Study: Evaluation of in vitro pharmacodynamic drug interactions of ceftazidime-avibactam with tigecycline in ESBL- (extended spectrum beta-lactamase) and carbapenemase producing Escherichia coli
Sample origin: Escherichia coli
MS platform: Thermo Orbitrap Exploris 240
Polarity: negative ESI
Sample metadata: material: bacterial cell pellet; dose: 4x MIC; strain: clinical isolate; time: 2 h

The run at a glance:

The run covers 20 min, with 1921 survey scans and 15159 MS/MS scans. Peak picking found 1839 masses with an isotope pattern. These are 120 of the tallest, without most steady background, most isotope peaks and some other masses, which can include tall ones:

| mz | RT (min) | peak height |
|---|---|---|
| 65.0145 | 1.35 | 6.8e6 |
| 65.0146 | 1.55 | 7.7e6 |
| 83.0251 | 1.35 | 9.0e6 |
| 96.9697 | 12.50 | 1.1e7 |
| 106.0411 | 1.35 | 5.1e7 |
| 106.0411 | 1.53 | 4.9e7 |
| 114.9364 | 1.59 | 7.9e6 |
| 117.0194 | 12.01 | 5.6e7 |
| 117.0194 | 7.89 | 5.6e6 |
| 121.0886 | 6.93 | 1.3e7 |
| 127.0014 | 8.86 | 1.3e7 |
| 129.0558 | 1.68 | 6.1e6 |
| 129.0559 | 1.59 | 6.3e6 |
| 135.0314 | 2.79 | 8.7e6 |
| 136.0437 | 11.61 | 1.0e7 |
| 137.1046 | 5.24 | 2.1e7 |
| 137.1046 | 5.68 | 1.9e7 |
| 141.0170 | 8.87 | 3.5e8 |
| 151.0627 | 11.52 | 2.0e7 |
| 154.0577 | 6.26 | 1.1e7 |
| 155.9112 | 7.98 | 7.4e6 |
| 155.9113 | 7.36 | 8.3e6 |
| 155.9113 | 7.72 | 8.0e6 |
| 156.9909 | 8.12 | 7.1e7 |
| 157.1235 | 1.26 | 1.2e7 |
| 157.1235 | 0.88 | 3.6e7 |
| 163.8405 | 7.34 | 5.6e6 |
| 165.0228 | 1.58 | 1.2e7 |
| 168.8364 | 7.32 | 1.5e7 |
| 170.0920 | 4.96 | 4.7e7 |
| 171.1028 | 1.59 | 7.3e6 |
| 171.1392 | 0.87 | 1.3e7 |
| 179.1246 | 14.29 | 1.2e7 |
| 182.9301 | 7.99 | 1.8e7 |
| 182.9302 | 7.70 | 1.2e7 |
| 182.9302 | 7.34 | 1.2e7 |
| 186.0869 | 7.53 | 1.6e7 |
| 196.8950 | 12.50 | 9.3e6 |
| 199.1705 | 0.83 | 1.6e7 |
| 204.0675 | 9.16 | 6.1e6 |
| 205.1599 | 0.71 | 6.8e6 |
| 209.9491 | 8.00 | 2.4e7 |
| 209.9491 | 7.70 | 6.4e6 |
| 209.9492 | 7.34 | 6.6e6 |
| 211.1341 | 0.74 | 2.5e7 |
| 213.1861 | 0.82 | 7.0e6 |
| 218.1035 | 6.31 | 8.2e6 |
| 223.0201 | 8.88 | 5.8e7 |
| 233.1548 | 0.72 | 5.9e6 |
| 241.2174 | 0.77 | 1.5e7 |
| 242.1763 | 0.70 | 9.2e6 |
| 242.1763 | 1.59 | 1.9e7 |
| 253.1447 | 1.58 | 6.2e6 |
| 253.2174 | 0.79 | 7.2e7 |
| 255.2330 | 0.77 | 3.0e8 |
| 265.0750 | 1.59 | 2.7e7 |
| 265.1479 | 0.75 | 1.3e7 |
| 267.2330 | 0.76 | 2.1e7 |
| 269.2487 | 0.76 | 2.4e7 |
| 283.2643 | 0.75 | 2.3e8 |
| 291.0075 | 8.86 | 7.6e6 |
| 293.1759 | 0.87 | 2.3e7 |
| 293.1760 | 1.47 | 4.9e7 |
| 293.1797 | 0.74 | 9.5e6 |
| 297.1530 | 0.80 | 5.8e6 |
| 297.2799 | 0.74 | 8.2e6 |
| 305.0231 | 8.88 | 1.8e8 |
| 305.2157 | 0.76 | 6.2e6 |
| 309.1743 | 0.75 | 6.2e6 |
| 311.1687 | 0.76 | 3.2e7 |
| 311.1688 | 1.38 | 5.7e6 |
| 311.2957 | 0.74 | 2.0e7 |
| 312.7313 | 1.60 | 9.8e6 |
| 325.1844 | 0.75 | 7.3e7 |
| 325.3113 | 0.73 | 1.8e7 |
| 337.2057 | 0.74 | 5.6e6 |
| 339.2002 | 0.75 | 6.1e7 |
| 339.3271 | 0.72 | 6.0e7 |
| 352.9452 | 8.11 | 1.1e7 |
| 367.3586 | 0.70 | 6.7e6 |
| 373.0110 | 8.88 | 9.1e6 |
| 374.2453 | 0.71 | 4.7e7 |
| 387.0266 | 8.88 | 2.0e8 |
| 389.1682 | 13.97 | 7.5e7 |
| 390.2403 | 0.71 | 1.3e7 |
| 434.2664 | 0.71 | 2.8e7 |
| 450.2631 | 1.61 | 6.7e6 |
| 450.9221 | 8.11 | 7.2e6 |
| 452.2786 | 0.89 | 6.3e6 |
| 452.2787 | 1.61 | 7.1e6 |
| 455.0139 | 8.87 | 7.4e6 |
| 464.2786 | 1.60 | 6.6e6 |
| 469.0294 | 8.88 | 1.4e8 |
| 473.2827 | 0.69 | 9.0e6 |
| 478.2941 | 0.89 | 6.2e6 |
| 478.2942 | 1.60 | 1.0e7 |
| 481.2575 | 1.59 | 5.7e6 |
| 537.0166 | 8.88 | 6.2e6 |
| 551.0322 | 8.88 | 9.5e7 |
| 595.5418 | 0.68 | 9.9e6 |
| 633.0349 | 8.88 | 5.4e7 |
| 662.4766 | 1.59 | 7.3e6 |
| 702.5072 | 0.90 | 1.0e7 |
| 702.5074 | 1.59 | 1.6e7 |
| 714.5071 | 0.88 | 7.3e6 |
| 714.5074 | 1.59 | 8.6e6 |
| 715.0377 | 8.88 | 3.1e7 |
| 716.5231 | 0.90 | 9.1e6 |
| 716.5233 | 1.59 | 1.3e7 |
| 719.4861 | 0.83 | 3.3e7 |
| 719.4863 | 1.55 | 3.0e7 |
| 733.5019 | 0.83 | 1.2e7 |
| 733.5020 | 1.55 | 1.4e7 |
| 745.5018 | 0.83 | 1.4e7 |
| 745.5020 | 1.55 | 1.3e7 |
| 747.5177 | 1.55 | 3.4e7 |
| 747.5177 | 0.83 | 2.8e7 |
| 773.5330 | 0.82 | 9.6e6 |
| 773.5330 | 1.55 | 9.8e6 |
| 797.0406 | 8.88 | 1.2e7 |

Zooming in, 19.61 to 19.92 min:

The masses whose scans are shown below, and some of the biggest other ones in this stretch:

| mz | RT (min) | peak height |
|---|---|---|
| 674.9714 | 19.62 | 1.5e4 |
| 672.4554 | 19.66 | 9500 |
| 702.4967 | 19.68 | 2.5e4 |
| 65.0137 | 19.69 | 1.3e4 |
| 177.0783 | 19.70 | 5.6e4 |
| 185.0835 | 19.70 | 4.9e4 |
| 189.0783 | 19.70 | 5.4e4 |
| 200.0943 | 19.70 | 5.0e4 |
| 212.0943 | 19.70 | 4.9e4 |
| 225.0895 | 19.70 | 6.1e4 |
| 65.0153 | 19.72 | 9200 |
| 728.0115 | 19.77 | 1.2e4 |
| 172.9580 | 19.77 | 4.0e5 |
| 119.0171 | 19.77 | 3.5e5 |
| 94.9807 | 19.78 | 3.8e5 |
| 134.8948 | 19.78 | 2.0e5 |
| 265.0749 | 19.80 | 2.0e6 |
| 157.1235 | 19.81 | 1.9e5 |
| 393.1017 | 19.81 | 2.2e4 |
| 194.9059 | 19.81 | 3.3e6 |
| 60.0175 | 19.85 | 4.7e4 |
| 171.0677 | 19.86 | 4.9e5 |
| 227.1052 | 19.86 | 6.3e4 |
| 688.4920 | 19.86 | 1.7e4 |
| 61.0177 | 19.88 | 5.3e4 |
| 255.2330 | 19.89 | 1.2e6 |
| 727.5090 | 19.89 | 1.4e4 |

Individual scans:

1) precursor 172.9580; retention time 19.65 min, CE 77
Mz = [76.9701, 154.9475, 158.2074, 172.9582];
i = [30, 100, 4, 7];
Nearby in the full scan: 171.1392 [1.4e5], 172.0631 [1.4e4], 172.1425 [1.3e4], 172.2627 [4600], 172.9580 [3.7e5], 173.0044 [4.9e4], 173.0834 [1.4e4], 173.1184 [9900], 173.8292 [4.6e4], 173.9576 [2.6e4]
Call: Reads as inorganic or metal-containing ion. A better scan would help confirm this. Estimated probability 0.78.

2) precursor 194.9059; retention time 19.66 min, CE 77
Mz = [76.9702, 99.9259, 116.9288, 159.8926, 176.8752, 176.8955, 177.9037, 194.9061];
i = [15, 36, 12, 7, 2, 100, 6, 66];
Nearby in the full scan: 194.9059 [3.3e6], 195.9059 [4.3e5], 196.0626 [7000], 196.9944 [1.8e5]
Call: Reads as inorganic or metal-containing ion. Estimated probability 0.80.

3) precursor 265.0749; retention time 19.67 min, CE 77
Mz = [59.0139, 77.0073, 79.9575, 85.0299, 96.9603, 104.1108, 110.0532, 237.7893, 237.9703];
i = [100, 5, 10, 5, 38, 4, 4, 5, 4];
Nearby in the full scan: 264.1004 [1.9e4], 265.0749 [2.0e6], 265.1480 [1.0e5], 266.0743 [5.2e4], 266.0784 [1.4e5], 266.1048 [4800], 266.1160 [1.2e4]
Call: Ion C10H17O6S-, likely [M-H]- of C10H18O6S; structure open. A better scan would help confirm this. Estimated probability 0.72.
Fragment ions: 96.9603 = HO4S- | 85.0299 = C4H5O2- | 77.0073 = C2H5OS- | 59.0139 = C2H3O2-

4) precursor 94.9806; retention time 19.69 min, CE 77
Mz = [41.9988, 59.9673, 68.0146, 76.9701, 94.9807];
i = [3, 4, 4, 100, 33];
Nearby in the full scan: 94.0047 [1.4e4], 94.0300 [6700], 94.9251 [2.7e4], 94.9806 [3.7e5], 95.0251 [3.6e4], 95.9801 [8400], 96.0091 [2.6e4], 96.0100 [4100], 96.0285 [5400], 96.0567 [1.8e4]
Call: Composition CH3O3S-; not identified further. A better scan would help confirm this. Estimated probability 0.94.
Candidates for CH4O3S [M-H]-, with the chance of each: C=S(=O)(O)O: 0.05 | Methanesulfonic acid, CS(=O)(=O)O: 0.05 | something else: 0.90
Fragment ions: 94.9807 = CH3O3S- precursor | 76.9701 = CHO2S- (H2O lost)

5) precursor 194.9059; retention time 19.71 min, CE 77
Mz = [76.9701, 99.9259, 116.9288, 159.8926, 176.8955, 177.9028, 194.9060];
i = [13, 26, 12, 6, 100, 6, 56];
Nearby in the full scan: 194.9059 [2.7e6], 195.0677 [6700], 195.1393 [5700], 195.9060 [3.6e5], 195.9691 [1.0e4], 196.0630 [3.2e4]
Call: Reads as inorganic or metal-containing ion. Estimated probability 0.80.

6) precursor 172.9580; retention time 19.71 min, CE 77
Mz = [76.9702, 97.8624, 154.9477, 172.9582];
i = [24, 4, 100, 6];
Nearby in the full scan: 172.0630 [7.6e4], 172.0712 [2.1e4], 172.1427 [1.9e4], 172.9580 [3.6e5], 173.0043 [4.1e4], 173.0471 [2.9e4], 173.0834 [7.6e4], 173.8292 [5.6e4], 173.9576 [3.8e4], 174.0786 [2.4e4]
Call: Reads as inorganic or metal-containing ion. A better scan would help confirm this. Estimated probability 0.78.

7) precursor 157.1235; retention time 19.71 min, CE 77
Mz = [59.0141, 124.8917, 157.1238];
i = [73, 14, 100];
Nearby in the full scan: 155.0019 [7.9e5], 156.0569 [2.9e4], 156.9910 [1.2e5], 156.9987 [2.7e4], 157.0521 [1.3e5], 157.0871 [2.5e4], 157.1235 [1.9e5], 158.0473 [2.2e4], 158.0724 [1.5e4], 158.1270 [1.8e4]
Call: Ion C9H17O2-, likely [M-H]- of C9H18O2; structure open. Estimated probability 0.75. The spectrum may be mixed.
Fragment ions: 157.1238 = C9H17O2- precursor | 59.0141 = C2H3O2- (C7H14 lost)

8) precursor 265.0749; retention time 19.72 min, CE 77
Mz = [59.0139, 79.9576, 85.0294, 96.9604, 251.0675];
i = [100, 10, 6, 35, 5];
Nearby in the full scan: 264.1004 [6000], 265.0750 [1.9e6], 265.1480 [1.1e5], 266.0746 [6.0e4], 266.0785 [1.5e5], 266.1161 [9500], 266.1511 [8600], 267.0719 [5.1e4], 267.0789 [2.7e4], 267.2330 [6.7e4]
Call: Ion C10H17O6S-, likely [M-H]- of C10H18O6S; structure open. A better scan would help confirm this. Estimated probability 0.72.
Fragment ions: 96.9604 = HO4S- | 85.0294 = C4H5O2- | 59.0139 = C2H3O2-

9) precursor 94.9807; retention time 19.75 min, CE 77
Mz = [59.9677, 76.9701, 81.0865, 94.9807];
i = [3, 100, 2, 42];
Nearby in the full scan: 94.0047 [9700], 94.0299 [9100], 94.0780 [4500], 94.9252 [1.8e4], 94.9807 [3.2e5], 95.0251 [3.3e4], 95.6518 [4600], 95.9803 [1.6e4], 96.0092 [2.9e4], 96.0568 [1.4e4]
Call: Ion CH3O3S-, likely [M-H]- of CH4O3S; structure open. Estimated probability 0.71.
Candidates for CH4O3S [M-H]-, with the chance of each: Methanesulfonic acid, CS(=O)(=O)O: 0.24 | C=S(=O)(O)O: 0.03 | something else: 0.73
Fragment ions: 94.9807 = CH3O3S- precursor | 76.9701 = CHO2S- (H2O lost)

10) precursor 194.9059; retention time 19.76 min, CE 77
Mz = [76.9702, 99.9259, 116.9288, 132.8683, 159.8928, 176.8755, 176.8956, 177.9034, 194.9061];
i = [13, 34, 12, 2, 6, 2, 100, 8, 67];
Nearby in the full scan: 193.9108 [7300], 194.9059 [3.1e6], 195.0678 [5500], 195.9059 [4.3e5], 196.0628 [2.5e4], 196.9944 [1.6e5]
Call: Reads as inorganic or metal-containing ion. Estimated probability 0.80.

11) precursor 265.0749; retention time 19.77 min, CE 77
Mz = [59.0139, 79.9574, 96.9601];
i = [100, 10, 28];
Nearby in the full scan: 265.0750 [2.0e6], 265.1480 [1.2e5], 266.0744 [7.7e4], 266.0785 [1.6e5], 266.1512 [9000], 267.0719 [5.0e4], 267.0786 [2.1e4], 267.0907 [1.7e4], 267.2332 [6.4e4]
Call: Composition C10H17O6S-; not identified further. A better scan would help confirm this. Estimated probability 0.93.
Fragment ions: 96.9601 = HO4S- | 59.0139 = C2H3O2-

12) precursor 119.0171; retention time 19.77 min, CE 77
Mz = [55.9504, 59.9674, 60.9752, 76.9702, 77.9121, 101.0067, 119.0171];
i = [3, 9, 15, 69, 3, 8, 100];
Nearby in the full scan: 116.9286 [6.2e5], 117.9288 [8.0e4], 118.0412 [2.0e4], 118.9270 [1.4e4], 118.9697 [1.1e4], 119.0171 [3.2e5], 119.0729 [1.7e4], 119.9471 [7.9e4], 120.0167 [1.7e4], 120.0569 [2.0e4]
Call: Best ion formula, uncertain: C4H7O2S-. Estimated probability 0.51. Class: Sulfonyls.
Fragment ions: 119.0171 = C4H7O2S- precursor | 101.0067 = C4H5OS- (H2O lost) | 76.9702 = CHO2S- (C3H6 lost) | 60.9752 = CHOS- (C3H6O lost)

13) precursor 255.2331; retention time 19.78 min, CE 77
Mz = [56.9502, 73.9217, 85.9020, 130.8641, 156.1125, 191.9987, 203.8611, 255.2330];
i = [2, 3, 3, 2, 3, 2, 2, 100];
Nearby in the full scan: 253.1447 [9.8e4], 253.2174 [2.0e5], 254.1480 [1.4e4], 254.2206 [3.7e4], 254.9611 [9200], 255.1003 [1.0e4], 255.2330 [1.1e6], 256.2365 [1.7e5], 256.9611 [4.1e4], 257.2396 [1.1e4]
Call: Best ion formula, uncertain: C16H31O2-.

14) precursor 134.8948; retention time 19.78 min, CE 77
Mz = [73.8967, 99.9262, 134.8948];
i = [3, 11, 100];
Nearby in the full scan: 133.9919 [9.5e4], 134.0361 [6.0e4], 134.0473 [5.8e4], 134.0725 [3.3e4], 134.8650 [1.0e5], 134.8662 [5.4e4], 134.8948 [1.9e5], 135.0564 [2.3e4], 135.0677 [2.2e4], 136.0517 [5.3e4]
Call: Reads as inorganic or metal-containing ion. A better scan would help confirm this. Estimated probability 0.78. The spectrum may be mixed.

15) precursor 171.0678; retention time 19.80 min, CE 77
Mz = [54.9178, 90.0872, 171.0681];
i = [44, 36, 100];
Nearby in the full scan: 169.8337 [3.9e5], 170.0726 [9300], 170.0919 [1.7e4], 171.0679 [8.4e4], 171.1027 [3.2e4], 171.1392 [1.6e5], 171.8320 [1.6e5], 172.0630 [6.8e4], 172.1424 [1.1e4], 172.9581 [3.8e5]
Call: Composition C9H7N4-; not identified further. A better scan would help confirm this. The spectrum may be mixed.

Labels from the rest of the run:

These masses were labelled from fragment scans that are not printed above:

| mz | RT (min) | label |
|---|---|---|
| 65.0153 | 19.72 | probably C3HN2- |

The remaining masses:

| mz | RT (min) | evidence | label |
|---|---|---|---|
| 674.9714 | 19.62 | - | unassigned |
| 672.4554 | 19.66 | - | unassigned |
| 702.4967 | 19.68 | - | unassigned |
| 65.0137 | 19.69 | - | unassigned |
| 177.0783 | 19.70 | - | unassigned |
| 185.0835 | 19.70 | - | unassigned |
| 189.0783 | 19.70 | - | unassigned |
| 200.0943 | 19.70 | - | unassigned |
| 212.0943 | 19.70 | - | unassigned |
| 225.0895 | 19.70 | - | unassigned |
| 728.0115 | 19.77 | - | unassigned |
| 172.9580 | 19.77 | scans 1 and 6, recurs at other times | probably an inorganic or metal-containing ion (perhaps background, or a peak's tail) |
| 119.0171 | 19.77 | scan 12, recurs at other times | tentatively C4H7O2S- (perhaps background, or a peak's tail) |
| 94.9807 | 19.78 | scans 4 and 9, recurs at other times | probably CH4O3S [M-H]- (perhaps background, or a peak's tail) |
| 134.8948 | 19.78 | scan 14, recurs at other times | probably an inorganic or metal-containing ion (perhaps background, or a peak's tail) |
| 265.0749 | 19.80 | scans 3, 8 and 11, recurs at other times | probably C10H18O6S [M-H]- (perhaps background, or a peak's tail) |
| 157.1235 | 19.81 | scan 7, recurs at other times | probably C9H18O2 [M-H]- (the spectrum may be mixed) (perhaps background, or a peak's tail) |
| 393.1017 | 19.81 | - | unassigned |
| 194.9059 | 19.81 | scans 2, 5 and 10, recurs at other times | probably an inorganic or metal-containing ion (perhaps background, or a peak's tail) |
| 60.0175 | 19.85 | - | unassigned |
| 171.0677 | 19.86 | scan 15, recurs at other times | probably C9H7N4- (the spectrum may be mixed) (perhaps background, or a peak's tail) |
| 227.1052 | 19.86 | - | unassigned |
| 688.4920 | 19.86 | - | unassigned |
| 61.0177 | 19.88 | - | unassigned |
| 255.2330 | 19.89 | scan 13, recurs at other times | tentatively C16H31O2- (perhaps background, or a peak's tail) |
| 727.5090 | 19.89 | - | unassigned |